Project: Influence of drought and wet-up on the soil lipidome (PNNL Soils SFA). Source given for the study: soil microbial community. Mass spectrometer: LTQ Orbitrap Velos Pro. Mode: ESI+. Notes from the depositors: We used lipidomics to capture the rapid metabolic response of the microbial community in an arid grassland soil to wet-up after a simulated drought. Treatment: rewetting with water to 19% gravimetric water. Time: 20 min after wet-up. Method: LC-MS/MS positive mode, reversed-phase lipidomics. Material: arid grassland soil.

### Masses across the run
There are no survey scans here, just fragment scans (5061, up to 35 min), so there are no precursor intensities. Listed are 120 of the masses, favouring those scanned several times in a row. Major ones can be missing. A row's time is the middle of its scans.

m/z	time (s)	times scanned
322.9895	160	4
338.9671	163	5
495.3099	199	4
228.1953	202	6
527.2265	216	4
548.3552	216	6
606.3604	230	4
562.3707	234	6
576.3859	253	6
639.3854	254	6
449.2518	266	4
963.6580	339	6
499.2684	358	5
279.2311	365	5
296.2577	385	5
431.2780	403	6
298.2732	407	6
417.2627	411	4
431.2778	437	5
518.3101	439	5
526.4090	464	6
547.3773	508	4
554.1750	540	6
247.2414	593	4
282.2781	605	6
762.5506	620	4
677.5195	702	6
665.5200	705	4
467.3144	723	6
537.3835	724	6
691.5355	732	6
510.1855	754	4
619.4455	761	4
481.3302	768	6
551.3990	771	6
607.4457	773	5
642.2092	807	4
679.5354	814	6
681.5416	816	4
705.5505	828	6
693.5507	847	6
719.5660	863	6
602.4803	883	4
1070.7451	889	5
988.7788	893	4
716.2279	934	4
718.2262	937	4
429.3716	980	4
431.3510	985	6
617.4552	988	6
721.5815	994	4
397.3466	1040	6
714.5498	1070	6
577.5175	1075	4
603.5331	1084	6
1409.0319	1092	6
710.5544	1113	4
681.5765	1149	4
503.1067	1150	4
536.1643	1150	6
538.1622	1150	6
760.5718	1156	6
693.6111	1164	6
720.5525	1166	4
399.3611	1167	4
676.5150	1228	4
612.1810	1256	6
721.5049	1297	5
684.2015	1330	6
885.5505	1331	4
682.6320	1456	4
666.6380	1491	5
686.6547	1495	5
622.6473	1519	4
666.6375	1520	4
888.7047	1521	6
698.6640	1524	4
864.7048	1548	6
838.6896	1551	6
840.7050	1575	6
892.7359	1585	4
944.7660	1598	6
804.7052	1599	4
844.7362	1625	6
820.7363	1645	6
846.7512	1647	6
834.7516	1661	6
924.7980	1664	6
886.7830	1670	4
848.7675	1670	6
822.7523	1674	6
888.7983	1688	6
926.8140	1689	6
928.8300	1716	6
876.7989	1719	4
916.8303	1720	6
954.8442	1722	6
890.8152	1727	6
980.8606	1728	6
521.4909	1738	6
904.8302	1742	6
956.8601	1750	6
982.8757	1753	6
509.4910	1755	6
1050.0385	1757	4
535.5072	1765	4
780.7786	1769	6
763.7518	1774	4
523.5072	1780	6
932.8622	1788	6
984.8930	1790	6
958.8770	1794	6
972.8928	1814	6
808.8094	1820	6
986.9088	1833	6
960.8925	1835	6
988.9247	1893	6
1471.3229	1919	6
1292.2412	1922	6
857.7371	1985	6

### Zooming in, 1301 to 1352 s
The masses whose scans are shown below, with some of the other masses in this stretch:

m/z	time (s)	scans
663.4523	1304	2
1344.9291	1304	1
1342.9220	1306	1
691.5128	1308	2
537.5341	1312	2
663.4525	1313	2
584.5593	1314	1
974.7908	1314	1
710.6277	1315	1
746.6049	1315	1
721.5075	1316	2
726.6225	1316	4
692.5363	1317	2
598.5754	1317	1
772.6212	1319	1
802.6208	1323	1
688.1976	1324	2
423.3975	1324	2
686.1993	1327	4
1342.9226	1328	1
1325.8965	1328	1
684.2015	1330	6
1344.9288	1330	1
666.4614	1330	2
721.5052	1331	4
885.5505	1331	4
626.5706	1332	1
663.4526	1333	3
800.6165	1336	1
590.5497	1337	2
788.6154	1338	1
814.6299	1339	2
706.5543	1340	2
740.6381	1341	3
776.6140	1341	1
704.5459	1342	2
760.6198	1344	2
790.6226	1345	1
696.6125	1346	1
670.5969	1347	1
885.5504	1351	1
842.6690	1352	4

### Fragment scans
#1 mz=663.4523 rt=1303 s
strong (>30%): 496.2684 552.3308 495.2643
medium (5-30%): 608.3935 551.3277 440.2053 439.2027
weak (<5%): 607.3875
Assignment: Ion formula C42H64O4P+; adduct and structure open.

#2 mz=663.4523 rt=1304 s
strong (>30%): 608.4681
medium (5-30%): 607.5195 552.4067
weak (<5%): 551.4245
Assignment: Ion formula C42H64O4P+; adduct and structure open. A better scan would help confirm this. Much of the strong signal is not assigned to this ion.

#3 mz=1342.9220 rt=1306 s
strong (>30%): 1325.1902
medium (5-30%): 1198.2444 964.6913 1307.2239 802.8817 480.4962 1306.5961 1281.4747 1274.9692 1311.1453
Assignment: Ion formula C84H130NO8P2+; adduct and structure open. This ion alone may not settle the call.

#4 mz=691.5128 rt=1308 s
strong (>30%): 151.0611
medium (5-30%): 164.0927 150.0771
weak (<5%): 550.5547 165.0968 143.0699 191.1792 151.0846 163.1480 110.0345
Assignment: By mass alone: 164.0927 C7H10N5+, 151.0611 C6H7N4O+, 150.0771 C6H8N5+.

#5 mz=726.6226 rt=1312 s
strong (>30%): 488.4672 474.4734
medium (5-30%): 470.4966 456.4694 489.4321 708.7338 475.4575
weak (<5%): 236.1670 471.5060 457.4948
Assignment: Likely formula C43H83NO7 ([M+H]+, ion C43H84NO7+). Likely class: Glycerolipids. A better scan would help confirm this.
Peak formulas, by exact mass: 456.4694 C33H60+• | 488.4672 C29H62NO4+

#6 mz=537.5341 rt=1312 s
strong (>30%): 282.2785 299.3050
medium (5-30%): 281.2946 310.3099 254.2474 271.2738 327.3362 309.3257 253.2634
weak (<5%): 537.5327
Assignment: Tentatively N-[2-(hexadecanoylamino)ethyl]hexadecanamide, CCCCCCCCCCCCCCCC(=O)NCCNC(=O)CCCCCCCCCCCCCCC or a related isomer (C34H68N2O2, [M+H]+). Likely class: Fatty Acyls.
Peak formulas, by exact mass: 253.2634 C16H33N2+ | 254.2474 C16H32NO+ | 271.2738 C16H35N2O+ | 281.2946 C18H37N2+ | 282.2785 C18H36NO+ | 299.3050 C18H39N2O+ | 309.3257 C20H41N2+ | 310.3099 C20H40NO+ | 327.3362 C20H43N2O+ | 537.5327 C34H69N2O2+ precursor

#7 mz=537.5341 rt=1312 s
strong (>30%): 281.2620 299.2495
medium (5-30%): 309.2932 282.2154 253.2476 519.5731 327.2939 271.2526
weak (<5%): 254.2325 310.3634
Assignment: Ion formula C34H69N2O2+; adduct and structure open. A better scan would help confirm this. Much of the strong signal is not assigned to this ion.

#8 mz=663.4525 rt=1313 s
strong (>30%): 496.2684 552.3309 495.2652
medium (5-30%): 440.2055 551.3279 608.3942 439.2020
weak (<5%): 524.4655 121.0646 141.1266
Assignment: Ion formula C42H64O4P+; adduct and structure open.

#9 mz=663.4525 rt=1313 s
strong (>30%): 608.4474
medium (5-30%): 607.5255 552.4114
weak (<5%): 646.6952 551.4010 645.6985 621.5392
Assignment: Ion formula C42H64O4P+; adduct and structure open. A better scan would help confirm this. Much of the strong signal is not assigned to this ion.

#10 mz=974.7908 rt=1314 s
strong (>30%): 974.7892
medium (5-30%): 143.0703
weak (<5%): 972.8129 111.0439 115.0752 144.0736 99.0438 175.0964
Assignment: By mass alone: 143.0703 C7H11O3+, 115.0752 C6H11O2+, 111.0439 C6H7O2+, 99.0438 C5H7O2+.

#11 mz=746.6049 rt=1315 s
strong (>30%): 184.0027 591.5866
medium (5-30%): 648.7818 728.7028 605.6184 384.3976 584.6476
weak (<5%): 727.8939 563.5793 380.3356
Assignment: Ion formula probably C42H85NO7P+.

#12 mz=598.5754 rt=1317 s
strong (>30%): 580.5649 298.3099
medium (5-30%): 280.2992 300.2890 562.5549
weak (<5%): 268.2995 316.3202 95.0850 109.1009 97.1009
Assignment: A weak lead: Cer 37:0;O3, C37H75NO4, [M+H]+.
Peak formulas, by exact mass: 280.2992 C19H38N+ | 298.3099 C19H40NO+ | 300.2890 C18H38NO2+ | 562.5549 C37H72NO2+ loss of 2 H2O | 580.5649 C37H74NO3+ loss of H2O

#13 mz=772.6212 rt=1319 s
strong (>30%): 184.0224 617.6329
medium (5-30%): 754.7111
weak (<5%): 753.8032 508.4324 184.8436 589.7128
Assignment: Ion formula probably C44H87NO7P+. A better scan would help confirm this.

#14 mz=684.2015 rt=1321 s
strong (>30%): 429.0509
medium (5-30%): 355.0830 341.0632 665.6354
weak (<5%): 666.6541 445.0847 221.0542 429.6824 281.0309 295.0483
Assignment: Reads as siloxane background ion. A better scan would help confirm this.

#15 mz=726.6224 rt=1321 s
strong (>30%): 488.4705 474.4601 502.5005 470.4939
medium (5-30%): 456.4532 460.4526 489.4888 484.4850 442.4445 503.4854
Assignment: Ion formula C43H84NO7+; adduct and structure open. A better scan would help confirm this.

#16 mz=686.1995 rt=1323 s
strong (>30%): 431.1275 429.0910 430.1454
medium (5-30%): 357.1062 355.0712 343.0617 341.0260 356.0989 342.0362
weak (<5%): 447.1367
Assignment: Reads as siloxane background ion. A better scan would help confirm this.

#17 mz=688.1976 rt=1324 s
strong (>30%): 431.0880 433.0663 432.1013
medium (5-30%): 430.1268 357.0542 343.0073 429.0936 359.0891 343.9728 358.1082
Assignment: Ranked ion formulas (unconfirmed): C29H39NO16P+ 0.14.

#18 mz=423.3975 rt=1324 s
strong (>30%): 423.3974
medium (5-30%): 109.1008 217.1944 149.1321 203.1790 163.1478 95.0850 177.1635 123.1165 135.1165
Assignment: Ion formula probably C31H51+.
Peak formulas, by exact mass: 95.0850 C7H11+ | 109.1008 C8H13+ | 123.1165 C9H15+ | 135.1165 C10H15+ | 149.1321 C11H17+ | 163.1478 C12H19+ | 177.1635 C13H21+ | 203.1790 C15H23+ | 217.1944 C16H25+ | 423.3974 C31H51+ precursor

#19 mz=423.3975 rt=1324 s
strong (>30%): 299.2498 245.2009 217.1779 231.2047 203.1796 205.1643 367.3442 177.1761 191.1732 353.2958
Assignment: Ion formula probably C31H51+. A better scan would help confirm this. Much of the strong signal is not assigned to this ion.

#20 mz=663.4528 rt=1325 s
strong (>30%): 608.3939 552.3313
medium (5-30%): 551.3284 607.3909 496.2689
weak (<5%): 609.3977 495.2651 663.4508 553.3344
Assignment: Likely formula C42H63O4P ([M+H]+, ion C42H64O4P+).

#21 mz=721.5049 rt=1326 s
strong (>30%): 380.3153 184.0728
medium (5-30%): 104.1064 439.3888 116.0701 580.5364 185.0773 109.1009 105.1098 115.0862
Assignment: By mass alone: 116.0701 C5H10NO2+, 115.0862 C5H11N2O+, 109.1009 C8H13+, 104.1064 C5H14NO+. Possible markers: 104.1064 (choline).

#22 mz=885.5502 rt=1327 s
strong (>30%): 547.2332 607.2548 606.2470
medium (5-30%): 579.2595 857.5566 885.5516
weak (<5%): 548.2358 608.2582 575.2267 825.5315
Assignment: Tentatively Pheophytin-b, C=Cc1c(C)c2cc3nc(c4c5[nH]c(cc6nc(cc1[nH]2)C(C=O)=C6CC)c(C)c5C(=O)C4C(=O)OC)C(CCC(=O)OCC=C(C)CCCC(C)CCCC(C)CCCC(C)C)C3C or a related isomer (C55H72N4O6, [M+H]+). Likely class: Tetrapyrroles and derivatives.
Peak formulas, by exact mass: 547.2332 C33H31N4O4+ | 579.2595 C34H35N4O5+ | 606.2470 C35H34N4O6+• | 607.2548 C35H35N4O6+ | 857.5566 C54H73N4O5+ loss of CO | 885.5516 C55H73N4O6+ precursor

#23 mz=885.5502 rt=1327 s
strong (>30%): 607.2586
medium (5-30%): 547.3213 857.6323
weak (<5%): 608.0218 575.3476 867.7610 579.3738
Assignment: Likely formula C55H72N4O6 ([M+H]+, ion C55H73N4O6+).

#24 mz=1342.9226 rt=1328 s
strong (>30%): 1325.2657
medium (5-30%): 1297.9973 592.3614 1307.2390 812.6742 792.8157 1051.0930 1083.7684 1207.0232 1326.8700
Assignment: Ion formula probably C84H130NO8P2+. This ion alone may not settle the call. Much of the strong signal is not assigned to this ion.

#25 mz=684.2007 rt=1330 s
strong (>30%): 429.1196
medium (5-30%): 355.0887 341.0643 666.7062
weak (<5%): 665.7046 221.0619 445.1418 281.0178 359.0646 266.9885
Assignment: Reads as siloxane background ion. A better scan would help confirm this.

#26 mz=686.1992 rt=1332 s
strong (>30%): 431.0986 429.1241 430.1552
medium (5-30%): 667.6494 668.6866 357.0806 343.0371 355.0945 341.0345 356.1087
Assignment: Reads as siloxane background ion. A better scan would help confirm this.

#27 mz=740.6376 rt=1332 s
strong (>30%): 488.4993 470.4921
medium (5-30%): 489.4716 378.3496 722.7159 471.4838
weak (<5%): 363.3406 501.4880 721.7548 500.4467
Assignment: Ion formula C44H86NO7+; adduct and structure open. A better scan would help confirm this.

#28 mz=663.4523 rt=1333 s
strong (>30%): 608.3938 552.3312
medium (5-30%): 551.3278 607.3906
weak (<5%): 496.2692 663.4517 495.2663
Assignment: Likely formula C42H63O4P ([M+H]+, ion C42H64O4P+).

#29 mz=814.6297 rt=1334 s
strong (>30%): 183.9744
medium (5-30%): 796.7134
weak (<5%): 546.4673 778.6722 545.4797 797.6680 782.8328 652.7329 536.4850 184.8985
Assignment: Ion formula probably C46H89NO8P+. Much of the strong signal is not assigned to this ion.

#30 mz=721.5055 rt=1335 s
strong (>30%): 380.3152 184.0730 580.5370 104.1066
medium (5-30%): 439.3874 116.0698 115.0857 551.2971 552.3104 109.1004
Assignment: By mass alone: 116.0698 C5H10NO2+, 115.0857 C5H11N2O+, 109.1004 C8H13+, 104.1066 C5H14NO+. Possible markers: 104.1066 (choline).

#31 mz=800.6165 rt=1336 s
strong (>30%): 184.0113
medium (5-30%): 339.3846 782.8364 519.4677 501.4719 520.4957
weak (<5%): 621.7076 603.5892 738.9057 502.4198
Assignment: Ion formula probably C45H87NO8P+. A better scan would help confirm this.

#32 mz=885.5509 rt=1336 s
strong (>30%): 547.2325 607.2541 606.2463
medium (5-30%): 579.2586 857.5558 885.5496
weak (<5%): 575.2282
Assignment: Tentatively Pheophytin-b, C=Cc1c(C)c2cc3nc(c4c5[nH]c(cc6nc(cc1[nH]2)C(C=O)=C6CC)c(C)c5C(=O)C4C(=O)OC)C(CCC(=O)OCC=C(C)CCCC(C)CCCC(C)CCCC(C)C)C3C or a related isomer (C55H72N4O6, [M+H]+). Likely class: Tetrapyrroles and derivatives.
Peak formulas, by exact mass: 547.2325 C33H31N4O4+ | 579.2586 C34H35N4O5+ | 606.2463 C35H34N4O6+• | 607.2541 C35H35N4O6+ | 857.5558 C54H73N4O5+ loss of CO | 885.5496 C55H73N4O6+ precursor

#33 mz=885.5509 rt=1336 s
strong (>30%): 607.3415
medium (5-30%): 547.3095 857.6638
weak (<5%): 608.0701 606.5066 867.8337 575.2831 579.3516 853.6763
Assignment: Tentatively Pheophytin-b, C=Cc1c(C)c2cc3nc(c4c5[nH]c(cc6nc(cc1[nH]2)C(C=O)=C6CC)c(C)c5C(=O)C4C(=O)OC)C(CCC(=O)OCC=C(C)CCCC(C)CCCC(C)CCCC(C)C)C3C or a related isomer (C55H72N4O6, [M+H]+). A better scan would help confirm this.
Peak formulas, by exact mass: 547.3095 C40H39N2+

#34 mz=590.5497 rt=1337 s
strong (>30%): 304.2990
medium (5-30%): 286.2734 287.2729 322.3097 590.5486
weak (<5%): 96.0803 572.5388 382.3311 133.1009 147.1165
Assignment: Likely the lipid Cer 38:3;O2 (C38H71NO3, [M+H]+).
Peak formulas, by exact mass: 96.0803 C6H10N+ | 133.1009 C10H13+ | 147.1165 C11H15+ | 286.2734 C17H36NO2+ | 287.2729 C21H35+ | 304.2990 C21H38N+ | 322.3097 C21H40NO+ | 382.3311 C23H44NO3+ | 572.5388 C38H70NO2+ loss of H2O | 590.5486 C38H72NO3+ precursor

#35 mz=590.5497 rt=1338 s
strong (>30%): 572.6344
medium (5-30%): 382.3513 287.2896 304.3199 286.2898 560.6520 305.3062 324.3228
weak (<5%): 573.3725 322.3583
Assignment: Ion formula C38H72NO3+; adduct and structure open. A better scan would help confirm this. Much of the strong signal is not assigned to this ion.

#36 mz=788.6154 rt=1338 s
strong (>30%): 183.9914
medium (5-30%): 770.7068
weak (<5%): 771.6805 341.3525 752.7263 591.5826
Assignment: Ion formula probably C44H87NO8P+.
Peak formulas, by exact mass: 183.9914 C7H5O4P+•

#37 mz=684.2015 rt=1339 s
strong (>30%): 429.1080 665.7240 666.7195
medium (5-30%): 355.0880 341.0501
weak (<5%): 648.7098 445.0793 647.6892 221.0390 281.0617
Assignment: Reads as siloxane background ion. A better scan would help confirm this.

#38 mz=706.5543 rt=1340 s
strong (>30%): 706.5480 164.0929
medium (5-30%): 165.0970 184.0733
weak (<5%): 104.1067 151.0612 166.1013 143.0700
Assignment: By mass alone: 164.0929 C7H10N5+, 104.1067 C5H14NO+.

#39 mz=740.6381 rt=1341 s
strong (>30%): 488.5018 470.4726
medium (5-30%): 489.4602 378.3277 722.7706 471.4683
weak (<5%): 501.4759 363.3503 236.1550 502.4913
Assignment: Ion formula C44H86NO7+; adduct and structure open. A better scan would help confirm this.

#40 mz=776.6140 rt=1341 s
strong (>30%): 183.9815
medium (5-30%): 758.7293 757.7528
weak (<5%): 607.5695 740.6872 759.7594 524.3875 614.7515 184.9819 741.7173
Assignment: Ion formula probably C43H87NO8P+. A better scan would help confirm this. Much of the strong signal is not assigned to this ion.

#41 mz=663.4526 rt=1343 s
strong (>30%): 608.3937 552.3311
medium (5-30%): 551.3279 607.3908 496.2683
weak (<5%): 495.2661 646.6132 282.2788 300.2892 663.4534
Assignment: Likely formula C42H63O4P ([M+H]+, ion C42H64O4P+).

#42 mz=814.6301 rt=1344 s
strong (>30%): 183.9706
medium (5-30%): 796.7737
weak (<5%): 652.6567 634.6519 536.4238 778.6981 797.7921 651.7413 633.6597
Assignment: Ion formula probably C46H89NO8P+. A better scan would help confirm this. Much of the strong signal is not assigned to this ion.

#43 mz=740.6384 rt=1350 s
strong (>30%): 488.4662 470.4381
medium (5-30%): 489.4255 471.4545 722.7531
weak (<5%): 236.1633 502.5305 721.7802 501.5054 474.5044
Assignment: Likely formula C44H85NO7 ([M+H]+, ion C44H86NO7+). Likely class: Glycerolipids. A better scan would help confirm this.
Peak formulas, by exact mass: 488.4662 C29H62NO4+

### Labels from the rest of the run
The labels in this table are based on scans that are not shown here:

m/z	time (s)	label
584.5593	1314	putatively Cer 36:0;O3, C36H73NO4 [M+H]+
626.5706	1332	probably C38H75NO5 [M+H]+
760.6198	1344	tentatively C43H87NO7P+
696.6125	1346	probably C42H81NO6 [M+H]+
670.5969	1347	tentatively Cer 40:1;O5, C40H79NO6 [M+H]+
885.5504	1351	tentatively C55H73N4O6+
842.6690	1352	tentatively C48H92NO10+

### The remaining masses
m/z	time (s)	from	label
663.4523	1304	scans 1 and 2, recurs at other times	probably C42H64O4P+ (perhaps background, or a peak's tail)
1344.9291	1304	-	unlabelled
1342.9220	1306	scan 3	probably C84H130NO8P2+
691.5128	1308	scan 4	unlabelled
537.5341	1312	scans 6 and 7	tentatively N-[2-(hexadecanoylamino)ethyl]hexadecanamide or an isomer, C34H68N2O2 [M+H]+, usually a lab contaminant
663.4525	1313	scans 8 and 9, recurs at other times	probably C42H64O4P+ (perhaps background, or a peak's tail)
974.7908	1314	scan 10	unlabelled
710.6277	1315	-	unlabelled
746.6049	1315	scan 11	tentatively C42H85NO7P+
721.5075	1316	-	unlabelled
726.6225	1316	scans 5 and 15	probably C43H83NO7 [M+H]+
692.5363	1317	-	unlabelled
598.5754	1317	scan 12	tentatively Cer 37:0;O3, C37H75NO4 [M+H]+
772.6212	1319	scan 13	tentatively C44H87NO7P+
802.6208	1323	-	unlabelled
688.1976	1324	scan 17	unlabelled
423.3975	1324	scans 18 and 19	tentatively C31H51+
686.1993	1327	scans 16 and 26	probably a siloxane background ion
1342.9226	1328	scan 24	tentatively C84H130NO8P2+ (the spectrum may be mixed)
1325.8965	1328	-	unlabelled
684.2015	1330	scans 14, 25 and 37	probably a siloxane background ion
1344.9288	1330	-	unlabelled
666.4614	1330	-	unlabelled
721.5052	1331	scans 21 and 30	unlabelled
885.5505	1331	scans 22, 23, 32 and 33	tentatively Pheophytin-b or an isomer, C55H72N4O6 [M+H]+
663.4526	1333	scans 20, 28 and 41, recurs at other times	probably C42H63O4P [M+H]+ (perhaps background, or a peak's tail)
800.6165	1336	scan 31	tentatively C45H87NO8P+
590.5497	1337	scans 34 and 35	likely Cer 38:3;O2, C38H71NO3 [M+H]+
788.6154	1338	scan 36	tentatively C44H87NO8P+
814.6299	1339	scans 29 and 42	tentatively C46H89NO8P+ (the spectrum may be mixed)
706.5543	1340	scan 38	unlabelled
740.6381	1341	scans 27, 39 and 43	probably C44H85NO7 [M+H]+
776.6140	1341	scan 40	tentatively C43H87NO8P+ (the spectrum may be mixed)
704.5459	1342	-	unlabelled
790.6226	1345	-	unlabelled